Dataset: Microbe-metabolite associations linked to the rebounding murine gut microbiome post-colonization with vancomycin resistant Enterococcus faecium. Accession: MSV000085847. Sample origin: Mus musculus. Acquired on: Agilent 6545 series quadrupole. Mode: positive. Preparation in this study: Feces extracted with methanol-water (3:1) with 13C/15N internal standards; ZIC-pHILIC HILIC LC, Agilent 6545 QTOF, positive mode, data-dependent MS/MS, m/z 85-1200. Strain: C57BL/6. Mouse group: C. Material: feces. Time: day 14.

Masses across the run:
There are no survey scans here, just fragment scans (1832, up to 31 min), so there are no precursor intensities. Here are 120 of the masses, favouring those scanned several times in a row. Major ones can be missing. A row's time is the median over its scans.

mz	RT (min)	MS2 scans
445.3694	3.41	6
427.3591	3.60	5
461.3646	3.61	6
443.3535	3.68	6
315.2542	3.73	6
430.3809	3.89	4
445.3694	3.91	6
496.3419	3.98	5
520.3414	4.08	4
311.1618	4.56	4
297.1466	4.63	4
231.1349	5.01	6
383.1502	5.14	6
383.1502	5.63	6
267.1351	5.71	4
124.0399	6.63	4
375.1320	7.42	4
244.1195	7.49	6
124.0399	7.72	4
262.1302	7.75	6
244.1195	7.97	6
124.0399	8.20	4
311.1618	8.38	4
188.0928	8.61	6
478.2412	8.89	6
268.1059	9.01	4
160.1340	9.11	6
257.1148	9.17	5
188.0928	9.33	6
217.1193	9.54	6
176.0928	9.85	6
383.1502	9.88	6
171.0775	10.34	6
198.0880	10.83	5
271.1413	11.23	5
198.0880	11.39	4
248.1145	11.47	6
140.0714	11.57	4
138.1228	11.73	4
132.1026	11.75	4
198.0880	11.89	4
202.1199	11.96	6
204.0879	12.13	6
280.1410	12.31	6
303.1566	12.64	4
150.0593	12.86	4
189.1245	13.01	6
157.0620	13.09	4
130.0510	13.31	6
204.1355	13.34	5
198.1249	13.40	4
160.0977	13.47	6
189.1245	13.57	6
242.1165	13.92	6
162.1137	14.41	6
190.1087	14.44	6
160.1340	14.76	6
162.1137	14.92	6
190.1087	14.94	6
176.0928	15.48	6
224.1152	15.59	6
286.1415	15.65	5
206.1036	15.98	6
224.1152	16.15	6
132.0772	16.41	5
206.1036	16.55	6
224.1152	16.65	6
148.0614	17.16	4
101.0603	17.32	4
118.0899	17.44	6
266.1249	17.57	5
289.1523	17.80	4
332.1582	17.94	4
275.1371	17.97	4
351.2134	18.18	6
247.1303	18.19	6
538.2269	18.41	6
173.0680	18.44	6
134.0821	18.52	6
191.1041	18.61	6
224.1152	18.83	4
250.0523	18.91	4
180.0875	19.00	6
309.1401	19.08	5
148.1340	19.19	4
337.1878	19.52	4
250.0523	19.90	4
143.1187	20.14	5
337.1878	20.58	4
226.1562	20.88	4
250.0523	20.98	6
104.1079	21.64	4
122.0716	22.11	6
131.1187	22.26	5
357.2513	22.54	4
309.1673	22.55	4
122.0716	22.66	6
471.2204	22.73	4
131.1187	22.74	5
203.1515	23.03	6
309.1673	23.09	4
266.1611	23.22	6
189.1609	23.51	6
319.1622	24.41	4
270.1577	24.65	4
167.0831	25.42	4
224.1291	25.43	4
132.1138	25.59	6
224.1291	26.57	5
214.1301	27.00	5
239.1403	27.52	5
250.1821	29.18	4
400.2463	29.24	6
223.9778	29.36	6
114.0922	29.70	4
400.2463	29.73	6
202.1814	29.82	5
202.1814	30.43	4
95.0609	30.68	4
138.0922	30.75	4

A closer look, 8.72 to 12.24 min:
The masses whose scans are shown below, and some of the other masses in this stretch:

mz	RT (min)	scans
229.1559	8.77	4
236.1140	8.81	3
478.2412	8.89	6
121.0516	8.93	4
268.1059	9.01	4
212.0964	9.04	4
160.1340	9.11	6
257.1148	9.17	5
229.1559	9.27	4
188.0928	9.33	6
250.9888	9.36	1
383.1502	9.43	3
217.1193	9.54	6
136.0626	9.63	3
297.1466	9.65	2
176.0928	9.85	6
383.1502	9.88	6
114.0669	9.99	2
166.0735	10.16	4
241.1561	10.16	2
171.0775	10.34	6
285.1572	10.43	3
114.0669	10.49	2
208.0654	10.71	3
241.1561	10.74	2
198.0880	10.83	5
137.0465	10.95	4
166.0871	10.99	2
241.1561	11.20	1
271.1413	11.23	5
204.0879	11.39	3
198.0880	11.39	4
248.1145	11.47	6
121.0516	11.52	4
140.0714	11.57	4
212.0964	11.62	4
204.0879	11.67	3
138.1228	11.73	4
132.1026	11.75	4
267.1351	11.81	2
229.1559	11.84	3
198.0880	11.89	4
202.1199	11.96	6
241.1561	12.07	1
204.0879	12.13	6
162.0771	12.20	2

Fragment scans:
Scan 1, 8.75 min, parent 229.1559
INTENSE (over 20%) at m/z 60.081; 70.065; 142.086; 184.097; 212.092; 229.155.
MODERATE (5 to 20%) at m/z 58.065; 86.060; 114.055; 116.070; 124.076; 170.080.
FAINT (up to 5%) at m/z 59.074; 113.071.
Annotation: Likely Tmap, CC(C(=O)N1CCCC1C(=O)[O-])[N+](C)(C)C (C11H21N2O3, [M]+). Confidence 0.77.
Peaks: 229.155: precursor; 184.097: C9H14NO3+ loss of C2H7N; 170.080: C8H12NO3+ loss of C3H9N; 142.086: C7H12NO2+ loss of C4H9NO; 124.076: C7H10NO+; 116.070: C5H10NO2+; 114.055: C5H8NO2+; 113.071: C5H9N2O+; 86.060: C4H8NO+; 70.065: C4H8N+ pyrrolinium (proline/pyrrolidine immonium); 60.081: C3H10N+ protonated trimethylamine; 58.065: C3H8N+
Structure candidates for C11H20N2O3 [M]+, most likely first: Tmap, CC(C(=O)N1CCCC1C(=O)[O-])[N+](C)(C)C: 0.77; something else: 0.23

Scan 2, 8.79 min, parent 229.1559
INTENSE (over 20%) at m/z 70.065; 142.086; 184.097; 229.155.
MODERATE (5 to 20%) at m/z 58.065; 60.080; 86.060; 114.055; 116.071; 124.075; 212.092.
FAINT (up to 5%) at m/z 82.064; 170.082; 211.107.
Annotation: Likely Tmap, CC(C(=O)N1CCCC1C(=O)[O-])[N+](C)(C)C (C11H21N2O3, [M]+). Confidence 0.77.
Peaks: 229.155: precursor; 184.097: C9H14NO3+ loss of C2H7N; 170.082: C8H12NO3+ loss of C3H9N; 142.086: C7H12NO2+ loss of C4H9NO; 124.075: C7H10NO+; 116.071: C5H10NO2+; 114.055: C5H8NO2+; 86.060: C4H8NO+; 70.065: C4H8N+ pyrrolinium (proline/pyrrolidine immonium); 60.080: C3H10N+ protonated trimethylamine; 58.065: C3H8N+
Structure candidates for C11H20N2O3 [M]+, most likely first: Tmap, CC(C(=O)N1CCCC1C(=O)[O-])[N+](C)(C)C: 0.77; something else: 0.23

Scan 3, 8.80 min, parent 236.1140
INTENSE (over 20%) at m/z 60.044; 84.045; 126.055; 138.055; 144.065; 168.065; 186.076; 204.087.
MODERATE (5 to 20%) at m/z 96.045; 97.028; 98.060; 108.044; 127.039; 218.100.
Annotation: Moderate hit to Methyl 2-acetamido-2-deoxy-beta-D-glucopyranoside, COC1OC(CO)C(O)C(O)C1NC(C)=O; C9H17NO6 as [M+H]+. The formula is firmer than the structure.
Peaks: 204.087: C8H14NO5+ loss of CH4O; 186.076: C8H12NO4+; 168.065: C8H10NO3+; 144.065: C6H10NO3+ loss of C3H8O3; 138.055: C7H8NO2+; 126.055: C6H8NO2+

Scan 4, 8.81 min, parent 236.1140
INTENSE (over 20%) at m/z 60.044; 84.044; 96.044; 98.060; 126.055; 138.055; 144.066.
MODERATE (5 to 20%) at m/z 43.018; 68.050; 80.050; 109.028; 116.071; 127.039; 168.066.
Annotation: [M+H]+ of C9H17NO6; probably Methyl 2-acetamido-2-deoxy-glucopyranoside, COC1OC(CO)C(O)C(O)C1NC(C)=O or a near isomer. Confidence 0.81. Likely class: Organooxygen compounds.
Peaks: 168.066: C8H10NO3+; 144.066: C6H10NO3+ loss of C3H8O3; 138.055: C7H8NO2+; 127.039: C6H7O3+; 126.055: C6H8NO2+; 116.071: C5H10NO2+; 109.028: C6H5O2+; 98.060: C5H8NO+; 96.044: C5H6NO+; 84.044: C4H6NO+; 80.050: C5H6N+; 68.050: C4H6N+; 60.044: C2H6NO+; 43.018: C2H3O+
Structure candidates for C9H17NO6 [M+H]+, most likely first: Methyl 2-acetamido-2-deoxy-glucopyranoside, COC1OC(CO)C(O)C(O)C1NC(C)=O: 0.29; COC1OC(CO)C(O)C(NC(C)=O)C1O: 0.04; COC1OC(C(O)CO)C(O)C1NC(C)=O: 0.03; something else: 0.64

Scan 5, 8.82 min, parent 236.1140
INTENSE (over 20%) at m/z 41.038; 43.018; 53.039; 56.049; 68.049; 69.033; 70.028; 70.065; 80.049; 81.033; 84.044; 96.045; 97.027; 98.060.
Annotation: Tentatively Methyl 2-acetamido-2-deoxy-glucopyranoside, COC1OC(CO)C(O)C(O)C1NC(C)=O or a related isomer (C9H17NO6, [M+H]+). Confidence 0.54.
Peaks: 98.060: C5H8NO+; 97.027: C5H5O2+; 96.045: C5H6NO+; 84.044: C4H6NO+; 81.033: C5H5O+; 80.049: C5H6N+; 70.065: C4H8N+; 70.028: C3H4NO+; 69.033: C4H5O+; 68.049: C4H6N+; 56.049: C3H6N+; 53.039: C4H5+; 43.018: C2H3O+; 41.038: C3H5+

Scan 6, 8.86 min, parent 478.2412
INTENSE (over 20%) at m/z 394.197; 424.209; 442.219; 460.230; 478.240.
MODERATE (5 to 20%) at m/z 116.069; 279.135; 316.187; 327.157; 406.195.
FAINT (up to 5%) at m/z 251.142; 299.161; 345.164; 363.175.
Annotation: Formula candidates: C20H36N3O10+, score 0.24. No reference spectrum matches.

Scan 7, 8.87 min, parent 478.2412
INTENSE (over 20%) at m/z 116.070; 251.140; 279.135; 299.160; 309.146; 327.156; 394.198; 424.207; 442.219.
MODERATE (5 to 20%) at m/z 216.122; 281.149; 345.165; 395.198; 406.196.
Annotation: Mass differences fit 3 H2O to 424.207. By mass alone: 116.070 C5H10NO2+. No confident formula. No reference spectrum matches.

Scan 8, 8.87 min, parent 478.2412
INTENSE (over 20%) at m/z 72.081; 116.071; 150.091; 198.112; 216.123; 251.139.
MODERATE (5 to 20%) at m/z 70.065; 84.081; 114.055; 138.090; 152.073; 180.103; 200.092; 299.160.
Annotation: By mass alone: 150.091 C9H12NO+, 116.071 C5H10NO2+, 114.055 C5H8NO2+, 84.081 C5H10N+, 72.081 C4H10N+, 70.065 C4H8N+. No confident formula. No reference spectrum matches.

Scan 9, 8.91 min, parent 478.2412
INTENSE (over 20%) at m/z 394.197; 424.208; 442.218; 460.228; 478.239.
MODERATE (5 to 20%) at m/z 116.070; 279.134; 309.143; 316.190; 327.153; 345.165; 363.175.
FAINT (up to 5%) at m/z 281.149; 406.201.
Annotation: Mass differences fit H2O to 460.228. By mass alone: 116.070 C5H10NO2+. Formula candidates: C20H36N3O10+, score 0.26. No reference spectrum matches.

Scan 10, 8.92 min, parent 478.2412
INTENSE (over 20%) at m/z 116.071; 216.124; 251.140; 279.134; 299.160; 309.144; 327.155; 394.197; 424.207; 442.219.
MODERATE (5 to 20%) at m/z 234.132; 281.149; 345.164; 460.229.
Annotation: Mass differences fit 3 H2O to 424.207. By mass alone: 116.071 C5H10NO2+. No confident formula. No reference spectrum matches.

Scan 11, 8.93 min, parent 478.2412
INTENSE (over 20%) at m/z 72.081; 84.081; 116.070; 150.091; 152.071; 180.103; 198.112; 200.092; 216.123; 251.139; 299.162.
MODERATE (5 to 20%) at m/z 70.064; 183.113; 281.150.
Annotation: By mass alone: 150.091 C9H12NO+, 116.070 C5H10NO2+, 84.081 C5H10N+, 72.081 C4H10N+. Often a marker: 84.081 (lysine or pipecolate immonium); isomers are possible. No confident formula. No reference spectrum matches.

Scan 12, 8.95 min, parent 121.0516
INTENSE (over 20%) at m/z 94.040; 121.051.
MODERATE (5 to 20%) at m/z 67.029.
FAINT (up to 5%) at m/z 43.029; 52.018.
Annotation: Likely Purine, c1ncc2nc[nH]c2n1 (C5H4N4, [M+H]+). Confidence 0.86.
Peaks: 121.051: precursor; 94.040: C4H4N3+ loss of HCN; 67.029: C3H3N2+ loss of C2H2N2; 52.018: C3H2N+ loss of C2H3N3
Structure candidates for C5H4N4 [M+H]+, most likely first: Purine, c1ncc2nc[nH]c2n1: 0.86; something else: 0.14

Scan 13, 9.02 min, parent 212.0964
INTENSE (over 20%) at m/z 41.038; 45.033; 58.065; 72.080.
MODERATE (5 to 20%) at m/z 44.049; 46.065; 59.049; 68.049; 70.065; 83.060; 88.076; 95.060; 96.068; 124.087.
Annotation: Likely C[N+](C)(CCO)CCCS(=O)(=O)[O-] (C7H18NO4S, [M]+). Confidence 0.80.
Peaks: 88.076: C4H10NO+; 72.080: C4H10N+; 70.065: C4H8N+; 68.049: C4H6N+; 59.049: C3H7O+; 58.065: C3H8N+ dimethyliminium; 46.065: C2H8N+; 45.033: C2H5O+; 44.049: C2H6N+; 41.038: C3H5+
Structure candidates for C7H17NO4S [M]+, most likely first: C[N+](C)(CCO)CCCS(=O)(=O)[O-]: 0.80; something else: 0.20

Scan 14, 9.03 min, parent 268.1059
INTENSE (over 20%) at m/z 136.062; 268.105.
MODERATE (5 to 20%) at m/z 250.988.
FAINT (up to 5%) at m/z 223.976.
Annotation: Likely formula C10H13N5O4 ([M+H]+, ion C10H14N5O4+). Confidence 0.73.
Peaks: 268.105: precursor; 136.062: C5H6N5+
Structure candidates for C10H13N5O4 [M+H]+, most likely first: 2-(6-aminopurin-9-yl)-5-methoxyoxolane-3,4-diol, COC1OC(n2cnc3c(N)ncnc32)C(O)C1O: 0.19; 2-(hydroxymethyl)-5-(2-imino-1H-purin-9-yl)oxolane-3,4-diol, N=c1nc2c(c[nH]1)ncn2C1OC(CO)C(O)C1O: 0.09; Adenosine, Nc1ncnc2c1ncn2C1OC(CO)C(O)C1O: 0.07; something else: 0.65

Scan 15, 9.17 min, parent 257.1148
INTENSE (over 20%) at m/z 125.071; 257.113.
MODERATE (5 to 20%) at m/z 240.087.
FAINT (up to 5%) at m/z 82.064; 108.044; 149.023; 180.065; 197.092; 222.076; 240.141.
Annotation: Tentatively 1-(beta-Ribofuranosyl)-1,4-dihydronicotinamide, NC(=O)C1=CN(C2OC(CO)C(O)C2O)C=CC1 (C11H16N2O5, [M+H]+). Confidence 0.56.
Peaks: 257.113: precursor; 240.087: C11H14NO5+ loss of NH3; 125.071: C6H9N2O+; 108.044: C6H6NO+
Structure candidates for C11H16N2O5 [M+H]+, most likely first: 1-(beta-Ribofuranosyl)-1,4-dihydronicotinamide, NC(=O)C1=CN(C2OC(CO)C(O)C2O)C=CC1: 0.56; NC(=O)C1=CN(C2(O)COC(CO)C2O)C=CC1: 0.03; something else: 0.41

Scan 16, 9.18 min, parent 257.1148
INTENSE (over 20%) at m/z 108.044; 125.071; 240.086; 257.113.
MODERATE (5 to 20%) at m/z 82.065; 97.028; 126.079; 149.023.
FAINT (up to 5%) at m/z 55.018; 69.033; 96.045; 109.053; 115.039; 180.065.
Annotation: Tentatively 1-(beta-Ribofuranosyl)-1,4-dihydronicotinamide, NC(=O)C1=CN(C2OC(CO)C(O)C2O)C=CC1 (C11H16N2O5, [M+H]+). Confidence 0.50.
Peaks: 257.113: precursor; 240.086: C11H14NO5+ loss of NH3; 149.023: C8H5O3+; 125.071: C6H9N2O+; 115.039: C5H7O3+; 108.044: C6H6NO+; 97.028: C5H5O2+; 96.045: C5H6NO+; 82.065: C5H8N+
Structure candidates for C11H16N2O5 [M+H]+, most likely first: 1-(beta-Ribofuranosyl)-1,4-dihydronicotinamide, NC(=O)C1=CN(C2OC(CO)C(O)C2O)C=CC1: 0.50; something else: 0.50

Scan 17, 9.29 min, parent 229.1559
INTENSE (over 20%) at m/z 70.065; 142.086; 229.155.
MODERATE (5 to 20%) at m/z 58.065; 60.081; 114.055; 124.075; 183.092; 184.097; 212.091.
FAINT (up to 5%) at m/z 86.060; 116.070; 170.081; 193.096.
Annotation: Likely Tmap, CC(C(=O)N1CCCC1C(=O)[O-])[N+](C)(C)C (C11H21N2O3, [M]+). Confidence 0.77.
Peaks: 229.155: precursor; 184.097: C9H14NO3+ loss of C2H7N; 170.081: C8H12NO3+ loss of C3H9N; 142.086: C7H12NO2+ loss of C4H9NO; 124.075: C7H10NO+; 116.070: C5H10NO2+; 114.055: C5H8NO2+; 86.060: C4H8NO+; 70.065: C4H8N+ pyrrolinium (proline/pyrrolidine immonium); 60.081: C3H10N+ protonated trimethylamine; 58.065: C3H8N+
Structure candidates for C11H20N2O3 [M]+, most likely first: Tmap, CC(C(=O)N1CCCC1C(=O)[O-])[N+](C)(C)C: 0.77; something else: 0.23

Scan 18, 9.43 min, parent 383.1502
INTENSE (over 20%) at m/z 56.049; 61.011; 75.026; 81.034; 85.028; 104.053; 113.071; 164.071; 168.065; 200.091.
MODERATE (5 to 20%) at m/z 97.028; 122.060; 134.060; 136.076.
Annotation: Likely formula C14H26N2O8S ([M+H]+, ion C14H27N2O8S+). This scan alone may not settle the call. Confidence 0.90.
Peaks: 200.091: C9H14NO4+; 168.065: C8H10NO3+; 164.071: C9H10NO2+; 136.076: C8H10NO+; 134.060: C8H8NO+; 122.060: C7H8NO+; 113.071: C5H9N2O+; 104.053: C4H10NS+; 97.028: C5H5O2+; 85.028: C4H5O2+; 81.034: C5H5O+; 75.026: C3H7S+; 61.011: C2H5S+; 56.049: C3H6N+
Structure candidates for C14H26N2O8S [M+H]+, most likely first: CSCCC(NCC(=O)C(O)C(O)C(O)CO)C(=O)NC(C)C(=O)O (in silico): 0.08; CSCCC(NC(=O)C(C)NCC(=O)C(O)C(O)C(O)CO)C(=O)O (in silico): 0.03; something else: 0.89

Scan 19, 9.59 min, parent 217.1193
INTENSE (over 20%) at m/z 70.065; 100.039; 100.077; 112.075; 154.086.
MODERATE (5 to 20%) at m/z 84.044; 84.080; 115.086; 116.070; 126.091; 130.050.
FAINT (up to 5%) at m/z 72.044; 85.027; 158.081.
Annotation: Likely formula C9H16N2O4 ([M+H]+, ion C9H17N2O4+). Confidence 0.96.
Peaks: 158.081: C7H12NO3+ loss of C2H5NO; 154.086: C8H12NO2+ loss of CH5NO2; 130.050: C5H8NO3+ loss of C4H9NO; 126.091: C7H12NO+ loss of C2H5NO3; 116.070: C5H10NO2+; 115.086: C5H11N2O+; 112.075: C6H10NO+; 100.077: C5H10NO+; 100.039: C4H6NO2+; 84.080: C5H10N+; 84.044: C4H6NO+; 72.044: C3H6NO+; 70.065: C4H8N+

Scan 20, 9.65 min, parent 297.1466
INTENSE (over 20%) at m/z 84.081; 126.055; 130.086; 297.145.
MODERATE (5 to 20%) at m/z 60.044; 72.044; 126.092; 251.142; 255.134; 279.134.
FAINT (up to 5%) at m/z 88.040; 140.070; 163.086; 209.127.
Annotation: Likely formula C14H20N2O5 ([M+H]+, ion C14H21N2O5+). Confidence 0.90.
Peaks: 297.145: precursor; 279.134: C14H19N2O4+ loss of H2O; 255.134: C12H19N2O4+ loss of C2H2O; 209.127: C11H17N2O2+ loss of C3H4O3; 163.086: C9H11N2O+; 140.070: C7H10NO2+; 130.086: C6H12NO2+; 126.092: C7H12NO+; 126.055: C6H8NO2+; 84.081: C5H10N+; 72.044: C3H6NO+; 60.044: C2H6NO+
Structure candidates, most likely first: CC(=O)NC(CCCCn1ccc(=O)c(O)c1C)C(=O)O as [M+H]+ (in silico): 0.07; CC(=O)NC(CCCC[n+]1cc(O)cc(CO)c1)C(=O)O as [M]+: 0.06; CC(=O)NC(CCCCn1cc(O)c(=O)cc1C)C(=O)O as [M+H]+ (in silico): 0.05; something else: 0.82

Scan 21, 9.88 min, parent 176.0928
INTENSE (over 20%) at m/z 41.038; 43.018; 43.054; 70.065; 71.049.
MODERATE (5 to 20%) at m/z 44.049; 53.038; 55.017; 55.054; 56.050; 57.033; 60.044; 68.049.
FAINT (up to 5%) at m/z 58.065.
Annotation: The ion is C7H14NO4+. Confidence 0.95.
Peaks: 71.049: C4H7O+; 70.065: C4H8N+; 68.049: C4H6N+; 60.044: C2H6NO+; 58.065: C3H8N+; 57.033: C3H5O+; 56.050: C3H6N+; 55.054: C4H7+; 55.017: C3H3O+; 53.038: C4H5+; 44.049: C2H6N+; 43.054: C3H7+; 43.018: C2H3O+; 41.038: C3H5+

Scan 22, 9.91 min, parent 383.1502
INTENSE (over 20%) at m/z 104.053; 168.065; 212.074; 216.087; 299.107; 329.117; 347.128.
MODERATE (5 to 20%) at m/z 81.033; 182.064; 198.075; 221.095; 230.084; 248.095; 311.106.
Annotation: Likely formula C14H26N2O8S ([M+H]+, ion C14H27N2O8S+). Confidence 0.97.
Peaks: 347.128: C14H23N2O6S+ loss of 2 H2O; 329.117: C14H21N2O5S+ loss of 3 H2O; 311.106: C14H19N2O4S+; 299.107: C13H19N2O4S+; 248.095: C10H18NO4S+; 230.084: C10H16NO3S+; 221.095: C8H17N2O3S+; 216.087: C9H14NO5+; 198.075: C9H12NO4+; 182.064: C9H12NOS+; 168.065: C8H10NO3+; 104.053: C4H10NS+; 81.033: C5H5O+
Structure candidates for C14H26N2O8S [M+H]+, most likely first: CSCCC(NCC(=O)C(O)C(O)C(O)CO)C(=O)NC(C)C(=O)O (in silico): 0.09; CSCCC(NC(=O)C(C)NCC(=O)C(O)C(O)C(O)CO)C(=O)O (in silico): 0.03; something else: 0.88

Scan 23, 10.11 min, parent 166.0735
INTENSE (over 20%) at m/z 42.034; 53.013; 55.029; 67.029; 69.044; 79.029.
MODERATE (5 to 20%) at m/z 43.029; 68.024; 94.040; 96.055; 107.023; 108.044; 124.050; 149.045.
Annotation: Likely formula C6H7N5O ([M+H]+, ion C6H8N5O+). Confidence 1.00.
Peaks: 149.045: C6H5N4O+ loss of NH3; 124.050: C5H6N3O+ loss of CH2N2; 107.023: C5H3N2O+ loss of CH5N3; 96.055: C4H6N3+ loss of C2H2N2O; 94.040: C4H4N3+ loss of C2H4N2O; 79.029: C4H3N2+ loss of C2H5N3O; 69.044: C3H5N2+ loss of C3H3N3O; 67.029: C3H3N2+ loss of C3H5N3O; 55.029: C2H3N2+; 53.013: C2HN2+; 42.034: C2H4N+
Structure candidates for C6H7N5O [M+H]+, most likely first: 7-MeG, Cn1cnc2nc(N)nc(O)c21: 0.27; 9-Methylguanine, Cn1cnc2c(O)nc(N)nc21: 0.22; something else: 0.51

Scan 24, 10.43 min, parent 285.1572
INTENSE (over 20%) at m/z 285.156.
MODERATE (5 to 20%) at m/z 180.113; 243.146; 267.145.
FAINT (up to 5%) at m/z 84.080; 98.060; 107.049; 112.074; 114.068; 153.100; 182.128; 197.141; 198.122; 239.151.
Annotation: Likely formula C12H20N4O4 ([M+H]+, ion C12H21N4O4+). Confidence 0.94.
Peaks: 285.156: precursor; 267.145: C12H19N4O3+ loss of H2O; 180.113: C9H14N3O+; 107.049: C7H7O+; 98.060: C5H8NO+; 84.080: C5H10N+

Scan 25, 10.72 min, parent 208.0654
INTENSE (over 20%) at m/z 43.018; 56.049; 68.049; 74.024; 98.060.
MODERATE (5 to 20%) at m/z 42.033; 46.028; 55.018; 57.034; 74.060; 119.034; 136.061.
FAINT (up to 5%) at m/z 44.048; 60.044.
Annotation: Likely formula C7H13NO4S ([M+H]+, ion C7H14NO4S+). Confidence 0.79.
Peaks: 136.061: C4H10NO4+ loss of C3H4S; 119.034: C4H7O4+ loss of C3H7NS; 98.060: C5H8NO+; 74.060: C3H8NO+; 74.024: C2H4NO2+; 68.049: C4H6N+; 57.034: C3H5O+; 56.049: C3H6N+; 55.018: C3H3O+; 46.028: CH4NO+; 43.018: C2H3O+; 42.033: C2H4N+
Structure candidates for C7H13NO4S [M+H]+, most likely first: N-Acetylmethionine sulfoxide, CC(=O)NC(CCS(C)=O)C(=O)O: 0.16; something else: 0.84

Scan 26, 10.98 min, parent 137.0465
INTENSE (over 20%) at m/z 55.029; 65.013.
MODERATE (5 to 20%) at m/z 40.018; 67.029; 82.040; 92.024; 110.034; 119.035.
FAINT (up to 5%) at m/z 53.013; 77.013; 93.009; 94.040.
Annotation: [M+H]+, C5H4N4O, Oc1ncnc2[nH]cnc12, Hypoxanthine [level 2].
Peaks: 119.035: C5H3N4+ loss of H2O; 110.034: C4H4N3O+ loss of HCN; 94.040: C4H4N3+ loss of HNCO; 93.009: C4HN2O+ loss of CH4N2; 92.024: C4H2N3+ loss of CH3NO; 82.040: C3H4N3+ loss of C2HNO; 77.013: C4HN2+ loss of CH4N2O; 67.029: C3H3N2+ loss of C2H2N2O; 65.013: C3HN2+ loss of C2H4N2O; 55.029: C2H3N2+ loss of C3H2N2O; 53.013: C2HN2+ loss of C3H4N2O; 40.018: C2H2N+ loss of C3H3N3O

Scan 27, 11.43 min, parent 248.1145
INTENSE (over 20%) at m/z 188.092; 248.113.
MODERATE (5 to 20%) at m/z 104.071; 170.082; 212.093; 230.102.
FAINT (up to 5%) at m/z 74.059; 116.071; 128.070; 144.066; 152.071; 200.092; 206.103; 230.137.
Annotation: The ion is C10H18NO6+. Confidence 1.00.
Peaks: 248.113: precursor; 230.102: C10H16NO5+ loss of H2O; 200.092: C9H14NO4+ loss of CH4O2; 188.092: C8H14NO4+ loss of C2H4O2; 170.082: C8H12NO3+ loss of C2H6O3; 152.071: C8H10NO2+; 144.066: C6H10NO3+; 128.070: C6H10NO2+; 116.071: C5H10NO2+; 104.071: C4H10NO2+; 74.059: C3H8NO+

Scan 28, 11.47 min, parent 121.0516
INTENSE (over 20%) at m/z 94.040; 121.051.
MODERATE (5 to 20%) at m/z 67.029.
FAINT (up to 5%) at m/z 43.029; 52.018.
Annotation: Likely Purine, c1ncc2nc[nH]c2n1 (C5H4N4, [M+H]+). Confidence 0.86.
Peaks: 121.051: precursor; 94.040: C4H4N3+ loss of HCN; 67.029: C3H3N2+ loss of C2H2N2; 52.018: C3H2N+ loss of C2H3N3
Structure candidates for C5H4N4 [M+H]+, most likely first: Purine, c1ncc2nc[nH]c2n1: 0.86; something else: 0.14

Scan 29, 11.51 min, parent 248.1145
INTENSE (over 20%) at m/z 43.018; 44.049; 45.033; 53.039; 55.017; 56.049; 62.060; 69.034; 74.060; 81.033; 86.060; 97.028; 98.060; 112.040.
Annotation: The ion is C10H18NO6+. This scan alone may not settle the call. Confidence 0.98.
Peaks: 112.040: C5H6NO2+; 98.060: C5H8NO+; 97.028: C5H5O2+; 86.060: C4H8NO+; 81.033: C5H5O+; 74.060: C3H8NO+; 69.034: C4H5O+; 62.060: C2H8NO+; 56.049: C3H6N+; 55.017: C3H3O+; 53.039: C4H5+; 45.033: C2H5O+; 44.049: C2H6N+; 43.018: C2H3O+

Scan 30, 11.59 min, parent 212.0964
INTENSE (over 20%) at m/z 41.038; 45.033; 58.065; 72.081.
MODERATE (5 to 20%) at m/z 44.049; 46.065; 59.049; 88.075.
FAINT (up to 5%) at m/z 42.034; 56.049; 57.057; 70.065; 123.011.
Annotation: Likely C[N+](C)(CCO)CCCS(=O)(=O)[O-] (C7H18NO4S, [M]+). Confidence 0.81.
Peaks: 123.011: C3H7O3S+ loss of C4H11NO; 88.075: C4H10NO+; 72.081: C4H10N+; 70.065: C4H8N+; 59.049: C3H7O+; 58.065: C3H8N+ dimethyliminium; 46.065: C2H8N+; 45.033: C2H5O+; 44.049: C2H6N+; 42.034: C2H4N+; 41.038: C3H5+
Structure candidates for C7H17NO4S [M]+, most likely first: C[N+](C)(CCO)CCCS(=O)(=O)[O-]: 0.81; something else: 0.19

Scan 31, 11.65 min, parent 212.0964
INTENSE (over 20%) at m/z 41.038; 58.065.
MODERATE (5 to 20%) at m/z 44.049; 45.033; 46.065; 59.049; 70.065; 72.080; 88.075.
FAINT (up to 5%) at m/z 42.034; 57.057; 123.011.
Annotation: Likely C[N+](C)(CCO)CCCS(=O)(=O)[O-] (C7H18NO4S, [M]+). Confidence 0.81.
Peaks: 88.075: C4H10NO+; 72.080: C4H10N+; 70.065: C4H8N+; 59.049: C3H7O+; 58.065: C3H8N+ dimethyliminium; 46.065: C2H8N+; 45.033: C2H5O+; 44.049: C2H6N+; 41.038: C3H5+
Structure candidates for C7H17NO4S [M]+, most likely first: C[N+](C)(CCO)CCCS(=O)(=O)[O-]: 0.81; something else: 0.19

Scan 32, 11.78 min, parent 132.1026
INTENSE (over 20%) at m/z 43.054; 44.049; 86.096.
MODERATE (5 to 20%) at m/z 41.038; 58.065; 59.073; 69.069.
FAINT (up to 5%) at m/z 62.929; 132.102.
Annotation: Tentatively Leucine, CC(C)CC(N)C(=O)O or a related isomer (C6H13NO2, [M+H]+). Confidence 0.61. Likely class: Carboxylic acids and derivatives.
Peaks: 132.102: precursor; 86.096: C5H12N+ loss of CH2O2; 69.069: C5H9+ loss of CH5NO2; 58.065: C3H8N+ loss of C3H6O2; 44.049: C2H6N+ loss of C4H8O2; 43.054: C3H7+ loss of C3H7NO2; 41.038: C3H5+ loss of C3H9NO2

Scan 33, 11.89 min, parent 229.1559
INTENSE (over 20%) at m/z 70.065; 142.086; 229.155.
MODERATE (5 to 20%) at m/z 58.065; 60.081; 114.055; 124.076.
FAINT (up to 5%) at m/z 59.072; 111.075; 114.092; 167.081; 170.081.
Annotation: Tentatively Tmap, CC(C(=O)N1CCCC1C(=O)[O-])[N+](C)(C)C or a related isomer (C11H21N2O3, [M]+). Confidence 0.51.
Peaks: 229.155: precursor; 170.081: C8H12NO3+ loss of C3H9N; 142.086: C7H12NO2+ loss of C4H9NO; 124.076: C7H10NO+; 114.055: C5H8NO2+; 70.065: C4H8N+; 60.081: C3H10N+; 58.065: C3H8N+
Structure candidates for C11H20N2O3 [M]+, most likely first: Tmap, CC(C(=O)N1CCCC1C(=O)[O-])[N+](C)(C)C: 0.41; something else: 0.59

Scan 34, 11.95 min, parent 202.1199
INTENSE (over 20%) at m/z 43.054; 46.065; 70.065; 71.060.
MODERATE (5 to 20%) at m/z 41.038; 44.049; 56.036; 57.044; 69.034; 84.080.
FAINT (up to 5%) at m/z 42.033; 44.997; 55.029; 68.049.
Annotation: Tentatively 2-Oxo-5-(3,3-dimethylguanidine-1-yl)pentanoic acid, CN(C)C(N)=NCCCC(=O)C(=O)O (C8H15N3O3, [M+H]+). Confidence 0.66.
Peaks: 84.080: C5H10N+; 71.060: C3H7N2+; 70.065: C4H8N+; 69.034: C4H5O+; 57.044: C2H5N2+; 46.065: C2H8N+; 44.997: CHO2+; 44.049: C2H6N+; 43.054: C3H7+; 41.038: C3H5+
Structure candidates for C8H15N3O3 [M+H]+, most likely first: 2-Oxo-5-(3,3-dimethylguanidine-1-yl)pentanoic acid, CN(C)C(N)=NCCCC(=O)C(=O)O: 0.66; CN(C)NC=NCCCC(=O)C(=O)O: 0.05; something else: 0.29

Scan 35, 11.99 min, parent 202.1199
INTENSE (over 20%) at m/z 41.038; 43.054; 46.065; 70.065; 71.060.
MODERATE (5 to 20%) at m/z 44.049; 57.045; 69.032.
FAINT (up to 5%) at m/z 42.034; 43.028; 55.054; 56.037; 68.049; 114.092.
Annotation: Tentatively 2-Oxo-5-(3,3-dimethylguanidine-1-yl)pentanoic acid, CN(C)C(N)=NCCCC(=O)C(=O)O (C8H15N3O3, [M+H]+). Confidence 0.67. Likely class: Carboxylic acids and derivatives.
Peaks: 71.060: C3H7N2+; 70.065: C4H8N+; 69.032: C4H5O+; 68.049: C4H6N+; 57.045: C2H5N2+; 46.065: C2H8N+; 44.049: C2H6N+; 43.054: C3H7+; 41.038: C3H5+
Structure candidates for C8H15N3O3 [M+H]+, most likely first: 2-Oxo-5-(3,3-dimethylguanidine-1-yl)pentanoic acid, CN(C)C(N)=NCCCC(=O)C(=O)O: 0.67; CN(C)NC=NCCCC(=O)C(=O)O: 0.05; something else: 0.28

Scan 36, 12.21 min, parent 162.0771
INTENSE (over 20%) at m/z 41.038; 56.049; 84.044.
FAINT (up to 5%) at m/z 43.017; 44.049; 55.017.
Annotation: The ion is C6H12NO4+. Confidence 1.00.
Peaks: 84.044: C4H6NO+ loss of C2H6O3; 56.049: C3H6N+; 41.038: C3H5+

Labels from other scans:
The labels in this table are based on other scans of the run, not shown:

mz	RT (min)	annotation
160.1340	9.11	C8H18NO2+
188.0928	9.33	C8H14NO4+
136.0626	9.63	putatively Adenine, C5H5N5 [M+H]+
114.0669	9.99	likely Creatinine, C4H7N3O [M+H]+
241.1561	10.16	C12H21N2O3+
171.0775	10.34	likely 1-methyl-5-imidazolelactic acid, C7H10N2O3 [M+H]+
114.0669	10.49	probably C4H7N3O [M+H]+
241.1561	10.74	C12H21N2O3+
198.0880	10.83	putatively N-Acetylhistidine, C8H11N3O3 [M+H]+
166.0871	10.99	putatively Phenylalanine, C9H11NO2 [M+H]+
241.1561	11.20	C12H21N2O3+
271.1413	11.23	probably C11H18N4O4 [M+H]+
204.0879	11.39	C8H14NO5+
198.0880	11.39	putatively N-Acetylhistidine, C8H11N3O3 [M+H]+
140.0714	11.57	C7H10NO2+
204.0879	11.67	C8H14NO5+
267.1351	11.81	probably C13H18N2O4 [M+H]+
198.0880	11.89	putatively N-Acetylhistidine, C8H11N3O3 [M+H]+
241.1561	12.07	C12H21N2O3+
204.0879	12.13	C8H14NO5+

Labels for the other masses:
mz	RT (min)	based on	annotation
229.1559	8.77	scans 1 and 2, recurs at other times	likely Tmap, C11H21N2O3 [M]+ (perhaps background, or a peak's tail)
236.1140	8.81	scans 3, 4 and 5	likely Methyl 2-acetamido-2-deoxy-glucopyranoside or an isomer, C9H17NO6 [M+H]+
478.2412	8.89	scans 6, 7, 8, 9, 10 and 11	unknown
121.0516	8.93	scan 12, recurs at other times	likely Purine, C5H4N4 [M+H]+ (perhaps background, or a peak's tail)
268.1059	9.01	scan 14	probably C10H13N5O4 [M+H]+
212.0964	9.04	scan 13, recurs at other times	likely C[N+](C)(CCO)CCCS(=O)(=O)[O-], C7H18NO4S [M]+, usually a lab contaminant (perhaps background, or a peak's tail)
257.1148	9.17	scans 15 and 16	tentatively 1-(beta-Ribofuranosyl)-1,4-dihydronicotinamide, C11H16N2O5 [M+H]+
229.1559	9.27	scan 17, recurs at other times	likely Tmap, C11H21N2O3 [M]+ (perhaps background, or a peak's tail)
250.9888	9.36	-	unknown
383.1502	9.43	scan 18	probably C14H26N2O8S [M+H]+
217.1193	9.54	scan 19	probably C9H16N2O4 [M+H]+
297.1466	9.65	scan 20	probably C14H20N2O5 [M+H]+
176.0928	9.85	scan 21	C7H14NO4+
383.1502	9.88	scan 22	probably C14H26N2O8S [M+H]+
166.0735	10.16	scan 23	probably C6H7N5O [M+H]+
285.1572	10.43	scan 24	probably C12H20N4O4 [M+H]+
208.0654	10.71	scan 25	probably C7H13NO4S [M+H]+
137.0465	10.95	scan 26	putatively Hypoxanthine, C5H4N4O [M+H]+
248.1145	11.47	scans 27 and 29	C10H18NO6+
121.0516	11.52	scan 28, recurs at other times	likely Purine, C5H4N4 [M+H]+ (perhaps background, or a peak's tail)
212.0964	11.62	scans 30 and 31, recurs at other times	likely C[N+](C)(CCO)CCCS(=O)(=O)[O-], C7H18NO4S [M]+, usually a lab contaminant (perhaps background, or a peak's tail)
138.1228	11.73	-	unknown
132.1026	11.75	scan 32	tentatively Leucine or an isomer, C6H13NO2 [M+H]+
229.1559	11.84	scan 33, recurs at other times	tentatively Tmap or an isomer, C11H21N2O3 [M]+ (perhaps background, or a peak's tail)
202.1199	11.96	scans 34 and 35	tentatively 2-Oxo-5-(3,3-dimethylguanidine-1-yl)pentanoic acid, C8H15N3O3 [M+H]+
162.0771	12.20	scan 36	C6H12NO4+